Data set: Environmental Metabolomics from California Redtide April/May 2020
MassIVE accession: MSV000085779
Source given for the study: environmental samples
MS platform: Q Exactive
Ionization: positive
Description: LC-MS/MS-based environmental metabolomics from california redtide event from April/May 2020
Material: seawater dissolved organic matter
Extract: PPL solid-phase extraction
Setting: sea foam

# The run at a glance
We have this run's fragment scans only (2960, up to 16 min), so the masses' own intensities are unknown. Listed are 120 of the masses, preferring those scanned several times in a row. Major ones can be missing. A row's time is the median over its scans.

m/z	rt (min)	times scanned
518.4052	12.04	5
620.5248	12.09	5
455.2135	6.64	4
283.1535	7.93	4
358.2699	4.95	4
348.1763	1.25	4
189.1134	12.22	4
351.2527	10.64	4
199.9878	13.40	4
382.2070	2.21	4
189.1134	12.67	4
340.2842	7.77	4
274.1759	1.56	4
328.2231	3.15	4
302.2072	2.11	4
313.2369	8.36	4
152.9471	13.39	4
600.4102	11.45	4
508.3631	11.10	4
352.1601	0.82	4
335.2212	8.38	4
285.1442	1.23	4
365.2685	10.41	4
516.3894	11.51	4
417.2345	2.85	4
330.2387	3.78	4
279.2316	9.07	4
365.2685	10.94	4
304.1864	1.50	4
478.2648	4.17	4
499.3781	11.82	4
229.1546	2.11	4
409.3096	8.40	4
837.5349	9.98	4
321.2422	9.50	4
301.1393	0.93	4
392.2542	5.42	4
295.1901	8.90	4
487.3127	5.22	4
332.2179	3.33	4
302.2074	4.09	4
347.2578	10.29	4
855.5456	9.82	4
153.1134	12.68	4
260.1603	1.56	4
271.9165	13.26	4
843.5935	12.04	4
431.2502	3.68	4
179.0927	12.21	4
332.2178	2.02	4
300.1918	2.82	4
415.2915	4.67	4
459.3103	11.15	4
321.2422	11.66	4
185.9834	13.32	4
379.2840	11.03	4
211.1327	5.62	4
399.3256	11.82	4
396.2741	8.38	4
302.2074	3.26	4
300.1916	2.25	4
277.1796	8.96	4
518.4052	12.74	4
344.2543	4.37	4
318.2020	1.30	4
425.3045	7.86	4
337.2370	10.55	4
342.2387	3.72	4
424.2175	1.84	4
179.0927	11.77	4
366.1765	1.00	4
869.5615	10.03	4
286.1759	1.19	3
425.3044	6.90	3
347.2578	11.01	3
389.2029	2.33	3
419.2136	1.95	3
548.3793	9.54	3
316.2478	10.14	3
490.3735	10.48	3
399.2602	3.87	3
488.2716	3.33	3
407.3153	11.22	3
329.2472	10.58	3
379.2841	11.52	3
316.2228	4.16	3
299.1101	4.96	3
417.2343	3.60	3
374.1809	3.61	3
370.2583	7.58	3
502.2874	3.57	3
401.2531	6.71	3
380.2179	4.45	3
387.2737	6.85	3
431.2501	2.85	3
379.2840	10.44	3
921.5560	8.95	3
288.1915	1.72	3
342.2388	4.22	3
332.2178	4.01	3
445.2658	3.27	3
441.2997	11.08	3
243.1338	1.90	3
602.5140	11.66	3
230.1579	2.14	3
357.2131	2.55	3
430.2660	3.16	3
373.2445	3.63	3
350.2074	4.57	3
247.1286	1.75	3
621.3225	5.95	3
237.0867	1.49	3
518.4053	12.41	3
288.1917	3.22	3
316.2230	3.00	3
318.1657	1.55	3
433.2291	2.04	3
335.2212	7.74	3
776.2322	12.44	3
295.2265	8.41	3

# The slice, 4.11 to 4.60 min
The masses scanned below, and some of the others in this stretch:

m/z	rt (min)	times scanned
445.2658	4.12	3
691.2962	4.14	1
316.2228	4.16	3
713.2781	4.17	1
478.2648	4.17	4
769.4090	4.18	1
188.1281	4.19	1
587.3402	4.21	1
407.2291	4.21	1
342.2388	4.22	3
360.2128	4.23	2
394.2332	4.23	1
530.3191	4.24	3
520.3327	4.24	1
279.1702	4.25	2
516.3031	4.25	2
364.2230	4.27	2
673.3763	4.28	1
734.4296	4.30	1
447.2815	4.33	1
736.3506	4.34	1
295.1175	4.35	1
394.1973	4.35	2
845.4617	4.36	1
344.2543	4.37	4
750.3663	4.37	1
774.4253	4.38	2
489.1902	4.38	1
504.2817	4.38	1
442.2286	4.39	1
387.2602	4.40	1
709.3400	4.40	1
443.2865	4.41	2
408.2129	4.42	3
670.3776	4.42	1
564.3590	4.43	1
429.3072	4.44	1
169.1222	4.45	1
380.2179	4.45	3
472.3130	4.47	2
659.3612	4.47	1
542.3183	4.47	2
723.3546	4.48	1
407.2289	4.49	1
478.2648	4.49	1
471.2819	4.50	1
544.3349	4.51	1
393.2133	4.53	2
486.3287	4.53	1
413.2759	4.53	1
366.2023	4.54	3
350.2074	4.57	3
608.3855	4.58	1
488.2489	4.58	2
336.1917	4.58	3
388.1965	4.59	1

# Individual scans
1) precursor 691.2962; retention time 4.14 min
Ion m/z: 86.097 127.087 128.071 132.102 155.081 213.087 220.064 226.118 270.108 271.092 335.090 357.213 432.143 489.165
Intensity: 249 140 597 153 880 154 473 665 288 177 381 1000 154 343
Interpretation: By mass alone: 155.081 C7H11N2O2+, 132.102 C6H14NO2+, 128.071 C6H10NO2+, 127.087 C6H11N2O+, 86.097 C5H12N+. No confident formula. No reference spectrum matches.

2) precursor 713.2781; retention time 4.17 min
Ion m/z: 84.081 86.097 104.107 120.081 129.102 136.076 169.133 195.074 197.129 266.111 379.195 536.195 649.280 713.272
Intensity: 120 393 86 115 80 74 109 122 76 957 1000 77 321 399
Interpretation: By mass alone: 169.133 C9H17N2O+, 136.076 C8H10NO+, 129.102 C6H13N2O+, 120.081 C8H10N+, 104.107 C5H14NO+, 86.097 C5H12N+, 84.081 C5H10N+. No confident formula. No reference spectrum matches.

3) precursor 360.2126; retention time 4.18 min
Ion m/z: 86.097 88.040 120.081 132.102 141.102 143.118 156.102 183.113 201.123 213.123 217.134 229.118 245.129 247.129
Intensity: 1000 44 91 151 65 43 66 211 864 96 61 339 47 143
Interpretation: C16H30N3O6+; most likely C16H29N3O6 as [M+H]+. No structure assigned.
Annotated peaks: 86.097 = C5H12N+ | 88.040 = C3H6NO2+ | 120.081 = C8H10N+ | 132.102 = C6H14NO2+ | 141.102 = C7H13N2O+ | 143.118 = C7H15N2O+ | 156.102 = C8H14NO2+ | 183.113 = C9H15N2O2+ | 201.123 = C9H17N2O3+ | 213.123 = C10H17N2O3+ | 217.134 = C13H17N2O+ | 229.118 = C10H17N2O4+ | 245.129 = C14H17N2O2+ | 247.129 = C10H19N2O5+
Possible structures for C16H29N3O6 [M+H]+ (probability): Ile-Asp-Ile, CCC(C)C(N)C(=O)NC(CC(=O)O)C(=O)NC(C(=O)O)C(C)CC (13%) | Leu-Asp-Ile, CCC(C)C(NC(=O)C(CC(=O)O)NC(=O)C(N)CC(C)C)C(=O)O (8%) | Ile-Asp-Leu, CCC(C)C(N)C(=O)NC(CC(=O)O)C(=O)NC(CC(C)C)C(=O)O (6%) | Leu-Asp-Leu, CC(C)CC(N)C(=O)NC(CC(=O)O)C(=O)NC(CC(C)C)C(=O)O (6%) | none of these (67%)

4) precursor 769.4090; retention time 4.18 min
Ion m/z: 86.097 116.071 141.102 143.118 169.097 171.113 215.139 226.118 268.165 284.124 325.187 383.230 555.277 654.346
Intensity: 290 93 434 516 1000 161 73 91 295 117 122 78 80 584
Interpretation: By mass alone: 171.113 C8H15N2O2+, 169.097 C8H13N2O2+, 143.118 C7H15N2O+, 141.102 C7H13N2O+, 116.071 C5H10NO2+, 86.097 C5H12N+. No confident formula. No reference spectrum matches.

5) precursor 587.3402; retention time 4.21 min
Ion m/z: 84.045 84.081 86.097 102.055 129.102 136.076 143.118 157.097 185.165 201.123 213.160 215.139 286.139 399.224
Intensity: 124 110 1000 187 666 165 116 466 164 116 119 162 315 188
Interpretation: By mass alone: 157.097 C7H13N2O2+, 143.118 C7H15N2O+, 136.076 C8H10NO+, 129.102 C6H13N2O+, 102.055 C4H8NO2+, 86.097 C5H12N+, 84.081 C5H10N+, 84.045 C4H6NO+. Formula candidates: C26H47N6O9+ 0.09. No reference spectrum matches.

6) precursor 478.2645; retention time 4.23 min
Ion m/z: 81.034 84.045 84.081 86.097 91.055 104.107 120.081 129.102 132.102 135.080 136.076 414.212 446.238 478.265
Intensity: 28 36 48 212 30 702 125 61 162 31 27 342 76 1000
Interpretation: The ion is best explained as C22H40NO10+.
Annotated peaks: 81.034 = C5H5O+ | 91.055 = C7H7+ | 135.080 = C9H11O+ | 414.212 = C20H32NO8+ | 446.238 = C21H36NO9+ | 478.265 = precursor

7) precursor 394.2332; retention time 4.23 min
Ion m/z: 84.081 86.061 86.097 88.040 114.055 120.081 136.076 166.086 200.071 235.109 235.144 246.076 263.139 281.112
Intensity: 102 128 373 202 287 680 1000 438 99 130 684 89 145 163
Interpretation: Tentatively Tyr-Val-Ile, CCC(C)C(NC(=O)C(NC(=O)C(N)Cc1ccc(O)cc1)C(C)C)C(=O)O or a related isomer (C20H31N3O5, [M+H]+).
Annotated peaks: 84.081 = C5H10N+ | 86.061 = C4H8NO+ | 86.097 = C5H12N+ | 88.040 = C3H6NO2+ | 114.055 = C5H8NO2+ | 120.081 = C8H10N+ | 136.076 = C8H10NO+ | 166.086 = C9H12NO2+ | 200.071 = C12H10NO2+ | 235.109 = C12H15N2O3+ | 235.144 = C13H19N2O2+ | 263.139 = C14H19N2O3+
Possible structures for C20H31N3O5 [M+H]+ (probability): Tyr-Val-Ile, CCC(C)C(NC(=O)C(NC(=O)C(N)Cc1ccc(O)cc1)C(C)C)C(=O)O (19%) | Tyr-Val-Leu, CC(C)CC(NC(=O)C(NC(=O)C(N)Cc1ccc(O)cc1)C(C)C)C(=O)O (4%) | none of these (77%)

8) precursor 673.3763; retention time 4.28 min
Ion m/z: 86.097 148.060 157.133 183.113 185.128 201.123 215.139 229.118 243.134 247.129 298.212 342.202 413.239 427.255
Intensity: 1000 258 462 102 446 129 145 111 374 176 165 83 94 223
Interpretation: Tentatively CC(C)CC(NC(=O)C(N)CC(=O)O)C(=O)NC(C)C(=O)NC(CC(C)C)C(=O)NC(CC(C)C)C(=O)NC(CCC(=O)O)C(=O)O or a related isomer (C30H52N6O11, [M+H]+).
Annotated peaks: 86.097 = C5H12N+ | 148.060 = C5H10NO4+ | 157.133 = C8H17N2O+ | 183.113 = C9H15N2O2+ | 185.128 = C9H17N2O2+ | 201.123 = C9H17N2O3+ | 215.139 = C10H19N2O3+ | 229.118 = C10H17N2O4+ | 243.134 = C11H19N2O4+ | 247.129 = C10H19N2O5+ | 298.212 = C15H28N3O3+ | 342.202 = C16H28N3O5+

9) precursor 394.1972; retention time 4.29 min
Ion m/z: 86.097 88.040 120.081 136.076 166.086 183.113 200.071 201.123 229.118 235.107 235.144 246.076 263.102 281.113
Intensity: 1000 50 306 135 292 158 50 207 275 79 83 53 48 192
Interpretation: C19H28N3O6+; most likely C19H27N3O6 as [M+H]+. No structure assigned.
Annotated peaks: 86.097 = C5H12N+ | 88.040 = C3H6NO2+ | 120.081 = C8H10N+ | 136.076 = C8H10NO+ | 166.086 = C9H12NO2+ | 183.113 = C9H15N2O2+ | 200.071 = C12H10NO2+ | 201.123 = C9H17N2O3+ | 229.118 = C10H17N2O4+ | 235.107 = C12H15N2O3+ | 235.144 = C13H19N2O2+ | 246.076 = C13H12NO4+ | 263.102 = C13H15N2O4+ | 281.113 = C13H17N2O5+

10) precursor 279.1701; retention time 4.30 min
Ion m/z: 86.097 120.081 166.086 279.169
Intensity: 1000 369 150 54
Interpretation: Tentatively H-Leu-Phe-OH, CC(C)CC(N)C(=O)NC(Cc1ccccc1)C(=O)O or a related isomer (C15H22N2O3, [M+H]+).
Annotated peaks: 86.097 = C5H12N+ | 120.081 = C8H10N+ | 166.086 = C9H12NO2+ | 279.169 = precursor

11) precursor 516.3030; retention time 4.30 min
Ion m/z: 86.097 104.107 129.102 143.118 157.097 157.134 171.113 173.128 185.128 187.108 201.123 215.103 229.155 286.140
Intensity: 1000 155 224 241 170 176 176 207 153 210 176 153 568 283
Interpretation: Ion formula probably C23H42N5O8+. This scan alone may not settle the call.
Annotated peaks: 86.097 = C5H12N+ | 104.107 = C5H14NO+ | 129.102 = C6H13N2O+ | 143.118 = C7H15N2O+ | 157.097 = C7H13N2O2+ | 157.134 = C8H17N2O+ | 171.113 = C8H15N2O2+ | 173.128 = C8H17N2O2+ | 185.128 = C9H17N2O2+ | 187.108 = C8H15N2O3+ | 201.123 = C9H17N2O3+ | 215.103 = C9H15N2O4+ | 229.155 = C11H21N2O3+ | 286.140 = C12H20N3O5+

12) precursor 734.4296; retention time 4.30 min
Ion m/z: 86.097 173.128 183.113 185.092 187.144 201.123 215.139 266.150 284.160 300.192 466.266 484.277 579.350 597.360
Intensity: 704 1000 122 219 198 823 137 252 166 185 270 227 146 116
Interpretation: By mass alone: 173.128 C8H17N2O2+, 86.097 C5H12N+. No confident formula. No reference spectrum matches.

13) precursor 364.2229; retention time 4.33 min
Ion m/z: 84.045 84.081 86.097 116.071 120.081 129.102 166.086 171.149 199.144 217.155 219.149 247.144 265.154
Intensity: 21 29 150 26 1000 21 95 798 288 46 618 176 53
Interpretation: Tentatively Val-Val-Phe, CC(C)C(N)C(=O)NC(C(=O)NC(Cc1ccccc1)C(=O)O)C(C)C or a related isomer (C19H29N3O4, [M+H]+).
Annotated peaks: 86.097 = C5H12N+ | 120.081 = C8H10N+ | 166.086 = C9H12NO2+ | 171.149 = C9H19N2O+ | 199.144 = C10H19N2O2+ | 217.155 = C10H21N2O3+ | 219.149 = C13H19N2O+ | 247.144 = C14H19N2O2+ | 265.154 = C14H21N2O3+

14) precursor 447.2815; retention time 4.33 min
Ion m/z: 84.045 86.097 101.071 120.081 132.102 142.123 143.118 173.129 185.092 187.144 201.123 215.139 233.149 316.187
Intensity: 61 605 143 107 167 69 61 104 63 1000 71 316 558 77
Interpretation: C20H39N4O7+; most likely C20H38N4O7 as [M+H]+. No structure assigned.
Annotated peaks: 84.045 = C4H6NO+ | 86.097 = C5H12N+ | 101.071 = C4H9N2O+ | 120.081 = C8H10N+ | 132.102 = C6H14NO2+ | 142.123 = C8H16NO+ | 143.118 = C7H15N2O+ | 173.129 = C8H17N2O2+ | 185.092 = C8H13N2O3+ | 187.144 = C9H19N2O2+ | 201.123 = C9H17N2O3+ | 215.139 = C10H19N2O3+ | 233.149 = C10H21N2O4+ | 316.187 = C14H26N3O5+

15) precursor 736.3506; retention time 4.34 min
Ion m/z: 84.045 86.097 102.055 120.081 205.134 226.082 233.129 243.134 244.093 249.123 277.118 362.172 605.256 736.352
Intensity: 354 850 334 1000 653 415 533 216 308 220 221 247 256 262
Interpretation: By mass alone: 120.081 C8H10N+, 102.055 C4H8NO2+, 86.097 C5H12N+, 84.045 C4H6NO+. No confident formula. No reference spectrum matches.

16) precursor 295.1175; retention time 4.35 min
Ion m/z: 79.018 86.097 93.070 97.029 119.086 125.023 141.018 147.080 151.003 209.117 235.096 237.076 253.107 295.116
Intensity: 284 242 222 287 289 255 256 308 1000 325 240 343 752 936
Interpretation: C15H19O6+ fits the precursor's mass; [M+H]+ of C15H18O6. Structure not assigned.
Annotated peaks: 79.018 = C5H3O+ | 93.070 = C7H9+ | 97.029 = C5H5O2+ | 119.086 = C9H11+ | 125.023 = C6H5O3+ | 141.018 = C6H5O4+ | 147.080 = C10H11O+ | 209.117 = C12H17O3+ | 235.096 = C13H15O4+ | 237.076 = C12H13O5+ | 253.107 = C13H17O5+ | 295.116 = precursor

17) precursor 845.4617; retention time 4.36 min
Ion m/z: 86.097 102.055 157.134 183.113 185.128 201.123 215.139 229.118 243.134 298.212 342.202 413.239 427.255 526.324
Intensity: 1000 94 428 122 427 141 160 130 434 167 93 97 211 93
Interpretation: By mass alone: 157.134 C8H17N2O+, 102.055 C4H8NO2+, 86.097 C5H12N+. No confident formula. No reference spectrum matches.

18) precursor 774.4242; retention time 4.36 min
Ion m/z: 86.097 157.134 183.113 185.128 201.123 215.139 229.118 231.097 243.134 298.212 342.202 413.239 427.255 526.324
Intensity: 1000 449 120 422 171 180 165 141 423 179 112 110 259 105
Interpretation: By mass alone: 157.134 C8H17N2O+, 86.097 C5H12N+. No confident formula. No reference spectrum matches.

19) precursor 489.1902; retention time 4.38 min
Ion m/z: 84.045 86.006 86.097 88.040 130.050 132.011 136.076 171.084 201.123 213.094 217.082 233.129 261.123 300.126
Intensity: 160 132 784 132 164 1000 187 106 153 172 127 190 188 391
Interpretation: By mass alone: 136.076 C8H10NO+, 130.050 C5H8NO3+, 88.040 C3H6NO2+, 86.097 C5H12N+, 84.045 C4H6NO+. Formula candidates: C21H33N2O9S+ 0.25. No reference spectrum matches.

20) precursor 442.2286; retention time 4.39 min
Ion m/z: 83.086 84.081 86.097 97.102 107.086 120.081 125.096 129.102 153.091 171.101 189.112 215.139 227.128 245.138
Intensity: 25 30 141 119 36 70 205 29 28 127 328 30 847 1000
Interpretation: A weak lead: MGMG 9:1;O2, C18H32O11, [M+NH4]+.
Annotated peaks: 97.102 = C7H13+ | 125.096 = C8H13O+ | 171.101 = C9H15O3+ | 189.112 = C9H17O4+ | 227.128 = C12H19O4+ | 245.138 = C12H21O5+

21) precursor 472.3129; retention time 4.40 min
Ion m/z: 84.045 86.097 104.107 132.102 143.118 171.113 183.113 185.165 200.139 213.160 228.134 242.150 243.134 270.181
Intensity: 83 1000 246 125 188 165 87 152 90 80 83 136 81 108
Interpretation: C22H42N5O6+; most likely C22H41N5O6 as [M+H]+. No structure assigned.
Annotated peaks: 84.045 = C4H6NO+ | 86.097 = C5H12N+ | 104.107 = C5H14NO+ | 132.102 = C6H14NO2+ | 143.118 = C7H15N2O+ | 171.113 = C8H15N2O2+ | 183.113 = C9H15N2O2+ | 185.165 = C10H21N2O+ | 200.139 = C9H18N3O2+ | 213.160 = C11H21N2O2+ | 228.134 = C10H18N3O3+ | 242.150 = C11H20N3O3+ | 243.134 = C11H19N2O4+ | 270.181 = C13H24N3O3+

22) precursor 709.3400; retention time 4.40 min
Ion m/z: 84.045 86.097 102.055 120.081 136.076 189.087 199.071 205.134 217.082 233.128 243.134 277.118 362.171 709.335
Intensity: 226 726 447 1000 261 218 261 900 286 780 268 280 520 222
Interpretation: By mass alone: 136.076 C8H10NO+, 120.081 C8H10N+, 102.055 C4H8NO2+, 86.097 C5H12N+, 84.045 C4H6NO+. No confident formula. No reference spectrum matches.

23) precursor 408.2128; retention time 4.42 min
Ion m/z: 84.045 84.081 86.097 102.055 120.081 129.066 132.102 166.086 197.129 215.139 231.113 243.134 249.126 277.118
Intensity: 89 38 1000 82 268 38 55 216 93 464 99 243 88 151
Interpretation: Tentatively Ile-Glu-Phe, CCC(C)C(N)C(=O)NC(CCC(=O)O)C(=O)NC(Cc1ccccc1)C(=O)O or a related isomer (C20H29N3O6, [M+H]+).
Annotated peaks: 84.045 = C4H6NO+ | 86.097 = C5H12N+ | 102.055 = C4H8NO2+ | 120.081 = C8H10N+ | 132.102 = C6H14NO2+ | 166.086 = C9H12NO2+ | 197.129 = C10H17N2O2+ | 215.139 = C10H19N2O3+ | 231.113 = C13H15N2O2+ | 243.134 = C11H19N2O4+ | 277.118 = C14H17N2O4+
Possible structures for C20H29N3O6 [M+H]+ (probability): Ile-Glu-Phe, CCC(C)C(N)C(=O)NC(CCC(=O)O)C(=O)NC(Cc1ccccc1)C(=O)O (34%) | Leu-Glu-Phe, CC(C)CC(N)C(=O)NC(CCC(=O)O)C(=O)NC(Cc1ccccc1)C(=O)O (9%) | Glu-Ile-Phe, CCC(C)C(NC(=O)C(N)CCC(=O)O)C(=O)NC(Cc1ccccc1)C(=O)O (4%) | none of these (53%)

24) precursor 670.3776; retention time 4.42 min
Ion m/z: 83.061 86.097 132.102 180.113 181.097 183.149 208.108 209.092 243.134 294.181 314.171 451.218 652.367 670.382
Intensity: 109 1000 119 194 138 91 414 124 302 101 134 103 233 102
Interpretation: Neutral losses: H2O to 652.367. By mass alone: 132.102 C6H14NO2+, 86.097 C5H12N+, 83.061 C4H7N2+. No confident formula. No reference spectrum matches.

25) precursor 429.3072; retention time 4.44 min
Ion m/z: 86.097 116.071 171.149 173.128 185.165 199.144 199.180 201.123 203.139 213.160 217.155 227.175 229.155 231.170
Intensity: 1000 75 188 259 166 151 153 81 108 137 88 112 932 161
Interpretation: C21H41N4O5+; most likely C21H40N4O5 as [M+H]+. No structure assigned.
Annotated peaks: 86.097 = C5H12N+ | 116.071 = C5H10NO2+ | 171.149 = C9H19N2O+ | 173.128 = C8H17N2O2+ | 185.165 = C10H21N2O+ | 199.144 = C10H19N2O2+ | 199.180 = C11H23N2O+ | 201.123 = C9H17N2O3+ | 203.139 = C9H19N2O3+ | 213.160 = C11H21N2O2+ | 217.155 = C10H21N2O3+ | 227.175 = C12H23N2O2+ | 229.155 = C11H21N2O3+ | 231.170 = C11H23N2O3+

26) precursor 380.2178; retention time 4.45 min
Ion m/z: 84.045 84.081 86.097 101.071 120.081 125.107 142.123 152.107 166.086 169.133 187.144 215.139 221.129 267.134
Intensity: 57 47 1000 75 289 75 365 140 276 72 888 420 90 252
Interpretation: Tentatively Ile-Thr-Phe, CCC(C)C(N)C(=O)NC(C(=O)NC(Cc1ccccc1)C(=O)O)C(C)O or a related isomer (C19H29N3O5, [M+H]+). Likely class: Polypeptides.
Annotated peaks: 84.045 = C4H6NO+ | 84.081 = C5H10N+ | 86.097 = C5H12N+ | 101.071 = C4H9N2O+ | 120.081 = C8H10N+ | 125.107 = C7H13N2+ | 142.123 = C8H16NO+ | 152.107 = C9H14NO+ | 166.086 = C9H12NO2+ | 169.133 = C9H17N2O+ | 187.144 = C9H19N2O2+ | 215.139 = C10H19N2O3+ | 221.129 = C12H17N2O2+ | 267.134 = C13H19N2O4+

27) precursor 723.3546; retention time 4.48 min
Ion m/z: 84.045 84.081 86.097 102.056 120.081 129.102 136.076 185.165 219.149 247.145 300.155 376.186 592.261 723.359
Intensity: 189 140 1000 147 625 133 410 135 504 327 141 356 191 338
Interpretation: By mass alone: 136.076 C8H10NO+, 129.102 C6H13N2O+, 120.081 C8H10N+, 102.056 C4H8NO2+, 86.097 C5H12N+, 84.081 C5H10N+, 84.045 C4H6NO+. No confident formula. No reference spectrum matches.

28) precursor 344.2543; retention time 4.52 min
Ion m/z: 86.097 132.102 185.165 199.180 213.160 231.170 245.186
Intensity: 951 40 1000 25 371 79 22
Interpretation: Tentatively Val-Leu-Ile, CCC(C)C(NC(=O)C(CC(C)C)NC(=O)C(N)C(C)C)C(=O)O or a related isomer (C17H33N3O4, [M+H]+).
Annotated peaks: 86.097 = C5H12N+ | 185.165 = C10H21N2O+ | 213.160 = C11H21N2O2+ | 231.170 = C11H23N2O3+

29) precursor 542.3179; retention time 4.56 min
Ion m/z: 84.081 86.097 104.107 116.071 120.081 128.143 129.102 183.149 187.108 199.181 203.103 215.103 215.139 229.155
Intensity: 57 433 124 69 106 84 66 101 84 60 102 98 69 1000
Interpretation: C25H44N5O8+; most likely C25H43N5O8 as [M+H]+. No structure assigned.
Annotated peaks: 84.081 = C5H10N+ | 86.097 = C5H12N+ | 104.107 = C5H14NO+ | 116.071 = C5H10NO2+ | 120.081 = C8H10N+ | 128.143 = C8H18N+ | 129.102 = C6H13N2O+ | 183.149 = C10H19N2O+ | 187.108 = C8H15N2O3+ | 199.181 = C11H23N2O+ | 203.103 = C8H15N2O4+ | 215.103 = C9H15N2O4+ | 215.139 = C10H19N2O3+ | 229.155 = C11H21N2O3+

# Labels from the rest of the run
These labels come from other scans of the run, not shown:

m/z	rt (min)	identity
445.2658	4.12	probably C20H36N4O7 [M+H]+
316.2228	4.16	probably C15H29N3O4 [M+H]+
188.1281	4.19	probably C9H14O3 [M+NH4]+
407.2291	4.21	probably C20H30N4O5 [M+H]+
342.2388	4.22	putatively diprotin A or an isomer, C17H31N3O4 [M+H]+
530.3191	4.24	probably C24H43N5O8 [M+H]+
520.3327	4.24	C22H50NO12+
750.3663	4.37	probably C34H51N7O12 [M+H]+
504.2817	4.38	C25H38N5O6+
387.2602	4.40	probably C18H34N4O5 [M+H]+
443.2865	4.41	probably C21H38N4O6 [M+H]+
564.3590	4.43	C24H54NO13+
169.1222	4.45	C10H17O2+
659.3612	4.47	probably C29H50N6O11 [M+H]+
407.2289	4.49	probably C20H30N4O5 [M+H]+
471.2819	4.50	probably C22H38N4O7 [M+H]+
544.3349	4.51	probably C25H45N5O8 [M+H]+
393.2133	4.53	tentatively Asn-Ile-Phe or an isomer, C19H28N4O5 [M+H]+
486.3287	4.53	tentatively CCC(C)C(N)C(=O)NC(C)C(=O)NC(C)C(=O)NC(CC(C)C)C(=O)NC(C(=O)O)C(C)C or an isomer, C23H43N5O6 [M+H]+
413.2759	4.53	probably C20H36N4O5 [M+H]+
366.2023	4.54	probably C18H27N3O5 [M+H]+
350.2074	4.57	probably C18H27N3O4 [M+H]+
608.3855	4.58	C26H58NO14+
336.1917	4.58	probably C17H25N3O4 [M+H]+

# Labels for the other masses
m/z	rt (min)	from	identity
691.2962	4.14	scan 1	unlabelled
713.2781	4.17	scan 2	unlabelled
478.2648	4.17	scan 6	C22H40NO10+
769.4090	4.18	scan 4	unlabelled
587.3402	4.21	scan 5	unlabelled
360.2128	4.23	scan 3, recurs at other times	probably C16H29N3O6 [M+H]+ (perhaps background, or a peak's tail)
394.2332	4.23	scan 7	tentatively Tyr-Val-Ile or an isomer, C20H31N3O5 [M+H]+
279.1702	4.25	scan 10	tentatively H-Leu-Phe-OH or an isomer, C15H22N2O3 [M+H]+
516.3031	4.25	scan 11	tentatively C23H42N5O8+
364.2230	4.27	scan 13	tentatively Val-Val-Phe or an isomer, C19H29N3O4 [M+H]+
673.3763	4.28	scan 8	tentatively CC(C)CC(NC(=O)C(N)CC(=O)O)C(=O)NC(C)C(=O)NC(CC(C)C)C(=O)NC(CC(C)C)C(=O)NC(CCC(=O)O)C(=O)O or an isomer, C30H52N6O11 [M+H]+
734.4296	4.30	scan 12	unlabelled
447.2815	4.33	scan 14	probably C20H38N4O7 [M+H]+
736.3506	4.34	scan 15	unlabelled
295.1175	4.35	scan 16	probably C15H18O6 [M+H]+
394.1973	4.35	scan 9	probably C19H27N3O6 [M+H]+
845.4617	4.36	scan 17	unlabelled
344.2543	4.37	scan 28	tentatively Val-Leu-Ile or an isomer, C17H33N3O4 [M+H]+
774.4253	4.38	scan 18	unlabelled
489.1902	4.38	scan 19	unlabelled
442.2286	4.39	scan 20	tentatively MGMG 9:1;O2, C18H32O11 [M+NH4]+
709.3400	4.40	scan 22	unlabelled
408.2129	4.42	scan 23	tentatively Ile-Glu-Phe or an isomer, C20H29N3O6 [M+H]+
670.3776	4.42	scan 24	unlabelled
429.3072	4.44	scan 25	probably C21H40N4O5 [M+H]+
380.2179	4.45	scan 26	tentatively Ile-Thr-Phe or an isomer, C19H29N3O5 [M+H]+
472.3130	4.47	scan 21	probably C22H41N5O6 [M+H]+
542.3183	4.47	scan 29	probably C25H43N5O8 [M+H]+
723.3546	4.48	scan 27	unlabelled
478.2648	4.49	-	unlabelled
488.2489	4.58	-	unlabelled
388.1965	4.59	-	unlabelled